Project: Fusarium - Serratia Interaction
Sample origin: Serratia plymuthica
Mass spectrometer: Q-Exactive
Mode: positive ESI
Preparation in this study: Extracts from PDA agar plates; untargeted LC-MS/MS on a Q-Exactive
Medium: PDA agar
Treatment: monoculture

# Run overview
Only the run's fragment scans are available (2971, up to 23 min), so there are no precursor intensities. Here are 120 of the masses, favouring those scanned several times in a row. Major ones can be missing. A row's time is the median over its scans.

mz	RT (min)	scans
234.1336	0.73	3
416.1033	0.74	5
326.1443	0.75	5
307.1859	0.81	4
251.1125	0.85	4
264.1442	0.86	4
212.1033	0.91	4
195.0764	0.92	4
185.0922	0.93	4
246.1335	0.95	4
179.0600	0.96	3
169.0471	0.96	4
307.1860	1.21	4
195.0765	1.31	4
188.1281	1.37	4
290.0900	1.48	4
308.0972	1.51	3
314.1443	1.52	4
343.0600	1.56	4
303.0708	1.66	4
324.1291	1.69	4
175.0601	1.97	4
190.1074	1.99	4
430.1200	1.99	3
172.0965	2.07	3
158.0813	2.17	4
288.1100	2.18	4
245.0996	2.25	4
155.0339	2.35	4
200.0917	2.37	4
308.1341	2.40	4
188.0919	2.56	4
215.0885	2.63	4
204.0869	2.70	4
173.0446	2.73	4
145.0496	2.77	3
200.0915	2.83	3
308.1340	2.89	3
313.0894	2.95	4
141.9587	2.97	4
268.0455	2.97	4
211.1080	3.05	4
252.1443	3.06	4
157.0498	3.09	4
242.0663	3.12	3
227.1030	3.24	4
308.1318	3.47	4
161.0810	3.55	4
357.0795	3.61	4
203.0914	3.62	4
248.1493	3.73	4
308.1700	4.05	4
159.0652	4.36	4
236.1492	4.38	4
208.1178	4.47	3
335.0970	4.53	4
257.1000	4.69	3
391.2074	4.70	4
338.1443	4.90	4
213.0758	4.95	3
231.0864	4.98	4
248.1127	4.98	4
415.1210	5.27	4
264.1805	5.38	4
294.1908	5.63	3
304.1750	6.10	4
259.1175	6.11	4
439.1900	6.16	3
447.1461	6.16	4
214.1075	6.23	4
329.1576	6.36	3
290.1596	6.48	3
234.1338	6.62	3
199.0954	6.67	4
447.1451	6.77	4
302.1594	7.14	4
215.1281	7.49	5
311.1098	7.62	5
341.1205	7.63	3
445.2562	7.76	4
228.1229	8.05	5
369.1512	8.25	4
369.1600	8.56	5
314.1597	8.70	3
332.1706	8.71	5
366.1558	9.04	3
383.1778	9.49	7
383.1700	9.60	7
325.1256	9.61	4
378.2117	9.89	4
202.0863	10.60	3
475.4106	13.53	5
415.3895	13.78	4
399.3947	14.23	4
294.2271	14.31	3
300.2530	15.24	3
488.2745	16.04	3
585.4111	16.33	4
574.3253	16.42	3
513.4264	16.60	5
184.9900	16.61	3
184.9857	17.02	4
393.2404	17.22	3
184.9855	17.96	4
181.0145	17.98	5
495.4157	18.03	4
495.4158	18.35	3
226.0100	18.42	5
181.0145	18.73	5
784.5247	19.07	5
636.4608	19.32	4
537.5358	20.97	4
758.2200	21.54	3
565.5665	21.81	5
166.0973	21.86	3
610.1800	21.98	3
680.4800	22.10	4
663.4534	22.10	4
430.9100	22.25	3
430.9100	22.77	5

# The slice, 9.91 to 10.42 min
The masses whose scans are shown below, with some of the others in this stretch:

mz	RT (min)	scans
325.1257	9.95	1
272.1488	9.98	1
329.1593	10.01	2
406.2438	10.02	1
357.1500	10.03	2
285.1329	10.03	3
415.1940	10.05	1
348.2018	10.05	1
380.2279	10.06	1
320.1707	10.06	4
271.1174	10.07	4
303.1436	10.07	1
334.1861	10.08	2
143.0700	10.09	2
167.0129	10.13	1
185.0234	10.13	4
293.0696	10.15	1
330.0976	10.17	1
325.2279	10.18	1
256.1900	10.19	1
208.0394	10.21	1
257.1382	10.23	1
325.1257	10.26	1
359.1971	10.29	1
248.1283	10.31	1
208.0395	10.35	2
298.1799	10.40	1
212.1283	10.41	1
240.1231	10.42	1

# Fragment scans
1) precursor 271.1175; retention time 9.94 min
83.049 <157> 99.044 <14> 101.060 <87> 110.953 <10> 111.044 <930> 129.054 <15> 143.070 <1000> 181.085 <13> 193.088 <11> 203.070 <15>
Best ion formula, uncertain: C13H19O6+.
Peaks:
- 143.070 C7H11O3+
- 111.044 C6H7O2+
- 101.060 C5H9O2+
- 83.049 C5H7O+

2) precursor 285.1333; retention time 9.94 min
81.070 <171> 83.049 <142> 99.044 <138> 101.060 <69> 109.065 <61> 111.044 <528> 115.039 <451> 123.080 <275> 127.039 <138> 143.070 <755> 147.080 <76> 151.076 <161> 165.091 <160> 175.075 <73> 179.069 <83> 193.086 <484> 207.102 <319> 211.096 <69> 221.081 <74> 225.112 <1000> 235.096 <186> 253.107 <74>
Ion formula C14H21O6+; adduct and structure open.
Peaks:
- 253.107 C13H17O5+ (CH4O lost)
- 235.096 C13H15O4+
- 225.112 C12H17O4+ (C2H4O2 lost)
- 221.081 C12H13O4+
- 211.096 C11H15O4+ (C3H6O2 lost)
- 207.102 C12H15O3+ (C2H6O3 lost)
- 193.086 C11H13O3+ (C3H8O3 lost)
- 179.069 C10H11O3+
- 175.075 C11H11O2+
- 165.091 C10H13O2+
- 151.076 C9H11O2+
- 147.080 C10H11O+
- 143.070 C7H11O3+
- 127.039 C6H7O3+
- 123.080 C8H11O+
- 115.039 C5H7O3+
- 111.044 C6H7O2+
- 109.065 C7H9O+
- 101.060 C5H9O2+
- 99.044 C5H7O2+
- 83.049 C5H7O+
- 81.070 C6H9+

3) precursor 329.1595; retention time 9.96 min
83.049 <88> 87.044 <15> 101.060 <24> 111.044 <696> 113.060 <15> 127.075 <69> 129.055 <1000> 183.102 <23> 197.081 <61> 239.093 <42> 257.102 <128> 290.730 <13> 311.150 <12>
Best ion formula, uncertain: C16H25O7+.
Peaks:
- 257.102 C12H17O6+ (C4H8O lost)
- 239.093 C12H15O5+ (C4H10O2 lost)
- 197.081 C10H13O4+
- 129.055 C6H9O3+
- 127.075 C7H11O2+
- 111.044 C6H7O2+
- 83.049 C5H7O+

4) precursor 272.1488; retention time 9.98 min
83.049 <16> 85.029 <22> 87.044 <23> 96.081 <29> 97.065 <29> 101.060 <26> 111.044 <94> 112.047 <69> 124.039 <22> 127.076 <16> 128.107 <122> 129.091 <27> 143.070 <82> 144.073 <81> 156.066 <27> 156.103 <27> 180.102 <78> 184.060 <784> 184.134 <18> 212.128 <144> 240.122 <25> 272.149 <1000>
Best ion formula, uncertain: C13H22NO5+.
Peaks:
- 272.149 precursor
- 212.128 C11H18NO3+ (C2H4O2 lost)
- 184.060 C8H10NO4+ (C5H12O lost)
- 180.102 C10H14NO2+ (C3H8O3 lost)
- 143.070 C7H11O3+
- 128.107 C7H14NO+
- 111.044 C6H7O2+

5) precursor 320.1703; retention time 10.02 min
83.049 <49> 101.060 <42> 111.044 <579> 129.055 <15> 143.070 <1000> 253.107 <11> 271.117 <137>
Ion formula C14H26NO7+; adduct and structure open.
Peaks:
- 271.117 C13H19O6+
- 143.070 C7H11O3+
- 111.044 C6H7O2+
- 101.060 C5H9O2+
- 83.049 C5H7O+

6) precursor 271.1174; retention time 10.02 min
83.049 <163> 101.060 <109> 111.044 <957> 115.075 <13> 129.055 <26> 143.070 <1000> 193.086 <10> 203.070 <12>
Best ion formula, uncertain: C13H19O6+.
Peaks:
- 143.070 C7H11O3+
- 111.044 C6H7O2+
- 101.060 C5H9O2+
- 83.049 C5H7O+

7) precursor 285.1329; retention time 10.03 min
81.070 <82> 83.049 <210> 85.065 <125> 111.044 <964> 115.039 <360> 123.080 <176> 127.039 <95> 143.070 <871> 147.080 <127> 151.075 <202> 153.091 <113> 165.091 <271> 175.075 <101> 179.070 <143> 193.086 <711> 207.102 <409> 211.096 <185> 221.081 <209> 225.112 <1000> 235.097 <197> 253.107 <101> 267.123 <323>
Ion formula C14H21O6+; adduct and structure open.
Peaks:
- 267.123 C14H19O5+ (H2O lost)
- 253.107 C13H17O5+ (CH4O lost)
- 235.097 C13H15O4+
- 225.112 C12H17O4+ (C2H4O2 lost)
- 221.081 C12H13O4+
- 211.096 C11H15O4+ (C3H6O2 lost)
- 207.102 C12H15O3+ (C2H6O3 lost)
- 193.086 C11H13O3+ (C3H8O3 lost)
- 179.070 C10H11O3+
- 175.075 C11H11O2+
- 165.091 C10H13O2+
- 153.091 C9H13O2+
- 151.075 C9H11O2+
- 147.080 C10H11O+
- 143.070 C7H11O3+
- 127.039 C6H7O3+
- 123.080 C8H11O+
- 115.039 C5H7O3+
- 111.044 C6H7O2+
- 85.065 C5H9O+
- 83.049 C5H7O+
- 81.070 C6H9+

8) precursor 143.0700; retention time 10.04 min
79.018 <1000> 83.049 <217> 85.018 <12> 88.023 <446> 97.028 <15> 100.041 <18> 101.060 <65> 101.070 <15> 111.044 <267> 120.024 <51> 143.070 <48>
Ion formula C7H11O3+; adduct and structure open.
Peaks:
- 143.070 precursor
- 111.044 C6H7O2+ (CH4O lost)
- 101.060 C5H9O2+ (C2H2O lost)
- 83.049 C5H7O+ (C2H4O2 lost)
- 79.018 C5H3O+
Ranked candidates for C7H10O3 [M+H]+:
- 0.19 Glycidyl methacrylate, C=C(C)C(=O)OCC1CO1
- 0.04 Diallyl carbonate, C=CCOC(=O)OCC=C
- 0.77 none of these

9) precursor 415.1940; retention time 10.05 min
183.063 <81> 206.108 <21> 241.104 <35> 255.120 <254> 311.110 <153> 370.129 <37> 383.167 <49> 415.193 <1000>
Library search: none. No confident formula. Mass differences fit CH4O to 383.167.

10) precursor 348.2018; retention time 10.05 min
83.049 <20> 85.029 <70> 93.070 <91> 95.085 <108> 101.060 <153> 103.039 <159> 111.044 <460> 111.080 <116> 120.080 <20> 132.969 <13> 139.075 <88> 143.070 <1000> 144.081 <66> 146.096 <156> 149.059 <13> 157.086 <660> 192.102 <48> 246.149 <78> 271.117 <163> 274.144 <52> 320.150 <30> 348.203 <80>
Ion C16H30NO7+, likely [M+NH4]+ of C16H26O7; structure open.
Peaks:
- 348.203 precursor
- 271.117 C13H19O6+
- 246.149 C15H20NO2+
- 157.086 C8H13O3+
- 143.070 C7H11O3+
- 139.075 C8H11O2+
- 111.080 C7H11O+
- 111.044 C6H7O2+
- 103.039 C4H7O3+
- 101.060 C5H9O2+
- 95.085 C7H11+
- 93.070 C7H9+
- 85.029 C4H5O2+

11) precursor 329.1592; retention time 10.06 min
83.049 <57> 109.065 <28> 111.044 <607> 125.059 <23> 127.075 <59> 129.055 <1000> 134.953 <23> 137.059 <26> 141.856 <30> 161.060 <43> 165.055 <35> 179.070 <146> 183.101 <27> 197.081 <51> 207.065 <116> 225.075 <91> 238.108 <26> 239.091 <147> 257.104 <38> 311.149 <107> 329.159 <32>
Best ion formula, uncertain: C16H25O7+.
Peaks:
- 329.159 precursor
- 311.149 C16H23O6+ (H2O lost)
- 239.091 C12H15O5+ (C4H10O2 lost)
- 225.075 C11H13O5+
- 197.081 C10H13O4+
- 179.070 C10H11O3+
- 161.060 C10H9O2+
- 129.055 C6H9O3+
- 127.075 C7H11O2+
- 111.044 C6H7O2+
- 83.049 C5H7O+

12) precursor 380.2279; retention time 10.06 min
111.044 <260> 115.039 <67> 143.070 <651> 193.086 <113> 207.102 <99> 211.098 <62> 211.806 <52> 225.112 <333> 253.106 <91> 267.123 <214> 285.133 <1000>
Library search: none. Candidate ion formulas, none certain: C17H34NO8+, score 0.80. If right, neutral C17H30O8, [M+NH4]+. Assuming C17H34NO8+: assigned product ions: 285.133 C14H21O6+, 267.123 C14H19O5+, 207.102 C12H15O3+, 193.086 C11H13O3+, 143.070 C7H11O3+, 115.039 C5H7O3+, 111.044 C6H7O2+.

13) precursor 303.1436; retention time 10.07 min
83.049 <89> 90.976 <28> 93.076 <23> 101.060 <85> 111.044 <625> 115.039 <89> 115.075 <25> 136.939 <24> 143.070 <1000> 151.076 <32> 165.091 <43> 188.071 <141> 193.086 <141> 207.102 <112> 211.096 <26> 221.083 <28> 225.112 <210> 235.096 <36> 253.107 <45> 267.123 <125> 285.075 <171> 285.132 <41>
Ion formula C14H23O7+; adduct and structure open.
Peaks:
- 285.132 C14H21O6+ (H2O lost)
- 267.123 C14H19O5+ (2 H2O lost)
- 253.107 C13H17O5+
- 225.112 C12H17O4+ (C2H6O3 lost)
- 207.102 C12H15O3+
- 193.086 C11H13O3+
- 165.091 C10H13O2+
- 143.070 C7H11O3+
- 115.039 C5H7O3+
- 111.044 C6H7O2+
- 101.060 C5H9O2+
- 83.049 C5H7O+
Ranked candidates for C14H22O7 [M+H]+:
- 0.11 6-O-(6-methoxy-6-oxohexanoyl) 1-O-methyl hexanedioate, COC(=O)CCCCC(=O)OC(=O)CCCCC(=O)OC
- 0.89 none of these

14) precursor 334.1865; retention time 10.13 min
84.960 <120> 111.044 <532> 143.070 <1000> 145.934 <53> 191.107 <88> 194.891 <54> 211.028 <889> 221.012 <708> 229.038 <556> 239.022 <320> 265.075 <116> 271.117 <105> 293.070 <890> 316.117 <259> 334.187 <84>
Ion formula C15H28NO7+; adduct and structure open. This scan alone may not settle the call. Much of the strong signal is not assigned to this ion.

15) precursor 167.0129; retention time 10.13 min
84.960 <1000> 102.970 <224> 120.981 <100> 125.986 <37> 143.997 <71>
Reads as inorganic or metal-containing ion.

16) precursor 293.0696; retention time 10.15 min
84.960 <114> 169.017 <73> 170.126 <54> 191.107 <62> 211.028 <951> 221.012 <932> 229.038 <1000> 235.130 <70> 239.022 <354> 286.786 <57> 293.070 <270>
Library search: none. Candidate ion formulas, none certain: C11H17O7S+, score 0.12; C12H13N4O3S+, score 0.11.

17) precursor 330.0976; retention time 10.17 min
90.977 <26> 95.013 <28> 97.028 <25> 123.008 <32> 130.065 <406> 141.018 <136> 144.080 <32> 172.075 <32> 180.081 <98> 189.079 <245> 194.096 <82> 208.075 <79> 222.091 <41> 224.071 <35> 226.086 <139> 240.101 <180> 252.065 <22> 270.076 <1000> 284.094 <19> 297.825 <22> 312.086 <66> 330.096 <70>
Ion C17H16NO6+, likely [M+H]+ of C17H15NO6; structure open. Class: Indoles and derivatives.
Peaks:
- 330.096 precursor
- 312.086 C17H14NO5+ (H2O lost)
- 270.076 C15H12NO4+ (C2H4O2 lost)
- 240.101 C15H14NO2+ (C2H2O4 lost)
- 226.086 C14H12NO2+
- 222.091 C15H12NO+
- 208.075 C14H10NO+
- 194.096 C14H12N+
- 189.079 C11H11NO2+•
- 180.081 C13H10N+
- 141.018 C6H5O4+
- 130.065 C9H8N+

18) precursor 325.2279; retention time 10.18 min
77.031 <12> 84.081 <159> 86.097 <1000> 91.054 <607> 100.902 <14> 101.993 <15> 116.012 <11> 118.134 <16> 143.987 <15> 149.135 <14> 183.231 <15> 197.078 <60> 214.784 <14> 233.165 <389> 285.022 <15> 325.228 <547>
Best structure, with high confidence: Denatonium, CC[N+](CC)(CC(=O)Nc1c(C)cccc1C)Cc1ccccc1 (C21H29N2O, [M]+). Class: Carboxylic acids and derivatives.
Peaks:
- 325.228 precursor
- 233.165 C14H21N2O+ (C7H8 lost)
- 91.054 C7H7+ benzyl/tropylium
- 86.097 C5H12N+
- 84.081 C5H10N+
Ranked candidates for C21H29N2O [M]+:
- 0.90 Denatonium, CC[N+](CC)(CC(=O)Nc1c(C)cccc1C)Cc1ccccc1
- 0.10 none of these

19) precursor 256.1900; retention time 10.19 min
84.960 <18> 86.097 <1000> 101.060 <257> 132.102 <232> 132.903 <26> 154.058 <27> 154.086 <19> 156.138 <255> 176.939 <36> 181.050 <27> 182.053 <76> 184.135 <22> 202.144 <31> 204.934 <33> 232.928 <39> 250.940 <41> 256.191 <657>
Best ion formula, uncertain: C14H26NO3+.
Peaks:
- 256.191 precursor
- 156.138 C9H18NO+
- 132.102 C6H14NO2+
- 101.060 C5H9O2+
- 86.097 C5H12N+

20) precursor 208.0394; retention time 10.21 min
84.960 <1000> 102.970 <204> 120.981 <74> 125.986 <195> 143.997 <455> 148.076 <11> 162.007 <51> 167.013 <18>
Likely calcium adduct ion: CaC7H10N3O2+.

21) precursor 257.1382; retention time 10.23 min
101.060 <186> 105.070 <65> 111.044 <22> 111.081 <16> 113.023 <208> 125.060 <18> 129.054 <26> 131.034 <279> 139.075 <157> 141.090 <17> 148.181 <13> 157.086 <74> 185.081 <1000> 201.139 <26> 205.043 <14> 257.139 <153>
Best formula C13H20O5 as [M+H]+; not identified further.
Peaks:
- 257.139 precursor
- 185.081 C9H13O4+ (C4H8O lost)
- 157.086 C8H13O3+
- 139.075 C8H11O2+
- 131.034 C5H7O4+
- 113.023 C5H5O3+
- 105.070 C8H9+
- 101.060 C5H9O2+

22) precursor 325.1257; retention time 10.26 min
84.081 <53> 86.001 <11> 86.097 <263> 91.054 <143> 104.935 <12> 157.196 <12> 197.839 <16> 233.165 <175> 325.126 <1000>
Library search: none. No confident formula. By mass alone: 91.054 C7H7+, 86.097 C5H12N+, 84.081 C5H10N+.

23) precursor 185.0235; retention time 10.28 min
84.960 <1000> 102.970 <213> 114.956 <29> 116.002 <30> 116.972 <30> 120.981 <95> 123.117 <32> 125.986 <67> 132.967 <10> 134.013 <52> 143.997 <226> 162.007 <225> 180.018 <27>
Likely calcium adduct ion: CaC5H9N2O3+.

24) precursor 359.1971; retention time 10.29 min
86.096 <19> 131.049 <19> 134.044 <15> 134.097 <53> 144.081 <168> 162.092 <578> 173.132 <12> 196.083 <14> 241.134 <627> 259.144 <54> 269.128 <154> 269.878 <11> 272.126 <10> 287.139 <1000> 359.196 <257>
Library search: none. Candidate ion formulas, none certain: C20H27N2O4+, score 0.90. If right, neutral C20H26N2O4, [M+H]+. Assuming C20H27N2O4+: assigned product ions: 287.139 C16H19N2O3+, 269.128 C16H17N2O2+, 259.144 C15H19N2O2+, 241.134 C15H17N2O+, 162.092 C10H12NO+, 144.081 C10H10N+, 134.097 C9H12N+.

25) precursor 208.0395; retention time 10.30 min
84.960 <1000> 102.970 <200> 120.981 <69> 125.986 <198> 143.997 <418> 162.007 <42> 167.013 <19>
Likely calcium adduct ion: CaC7H10N3O2+.

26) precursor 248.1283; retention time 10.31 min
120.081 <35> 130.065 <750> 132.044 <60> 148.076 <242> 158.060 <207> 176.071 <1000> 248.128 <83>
Ion C14H18NO3+, likely [M+H]+ of C14H17NO3; structure open.
Peaks:
- 248.128 precursor
- 176.071 C10H10NO2+ (C4H8O lost)
- 158.060 C10H8NO+ (C4H10O2 lost)
- 148.076 C9H10NO+
- 132.044 C8H6NO+
- 130.065 C9H8N+

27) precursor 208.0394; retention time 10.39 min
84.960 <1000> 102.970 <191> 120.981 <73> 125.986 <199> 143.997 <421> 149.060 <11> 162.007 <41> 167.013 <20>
Likely calcium adduct ion: CaC7H10N3O2+.

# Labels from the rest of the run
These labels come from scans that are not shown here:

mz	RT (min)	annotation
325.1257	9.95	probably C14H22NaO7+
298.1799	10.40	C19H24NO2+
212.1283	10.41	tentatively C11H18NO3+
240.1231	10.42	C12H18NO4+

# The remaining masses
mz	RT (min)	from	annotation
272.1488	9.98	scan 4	tentatively C13H22NO5+
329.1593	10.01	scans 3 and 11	tentatively C16H25O7+
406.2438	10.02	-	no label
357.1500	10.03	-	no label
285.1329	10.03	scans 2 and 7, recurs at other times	C14H21O6+ (perhaps background, or a peak's tail)
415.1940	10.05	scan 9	no label
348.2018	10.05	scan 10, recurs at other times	probably C16H26O7 [M+NH4]+ (perhaps background, or a peak's tail)
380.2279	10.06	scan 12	no label
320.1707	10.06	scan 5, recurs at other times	C14H26NO7+ (perhaps background, or a peak's tail)
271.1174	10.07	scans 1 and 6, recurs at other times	tentatively C13H19O6+ (perhaps background, or a peak's tail)
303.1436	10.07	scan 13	C14H23O7+
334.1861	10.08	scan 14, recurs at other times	probably C15H28NO7+ (the spectrum may be mixed) (perhaps background, or a peak's tail)
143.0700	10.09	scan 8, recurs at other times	C7H11O3+ (perhaps background, or a peak's tail)
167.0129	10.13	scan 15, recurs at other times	probably an inorganic or metal-containing ion (perhaps background, or a peak's tail)
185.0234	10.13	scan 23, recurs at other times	probably a calcium adduct ion (perhaps background, or a peak's tail)
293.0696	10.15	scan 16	no label
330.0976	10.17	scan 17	probably C17H15NO6 [M+H]+
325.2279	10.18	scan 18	Denatonium, C21H29N2O [M]+, usually a lab contaminant
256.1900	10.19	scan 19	tentatively C14H26NO3+
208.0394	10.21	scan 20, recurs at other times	probably a calcium adduct ion (perhaps background, or a peak's tail)
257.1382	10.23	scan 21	probably C13H20O5 [M+H]+
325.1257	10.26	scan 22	no label
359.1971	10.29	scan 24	no label
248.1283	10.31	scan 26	probably C14H17NO3 [M+H]+
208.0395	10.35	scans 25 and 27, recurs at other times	probably a calcium adduct ion (perhaps background, or a peak's tail)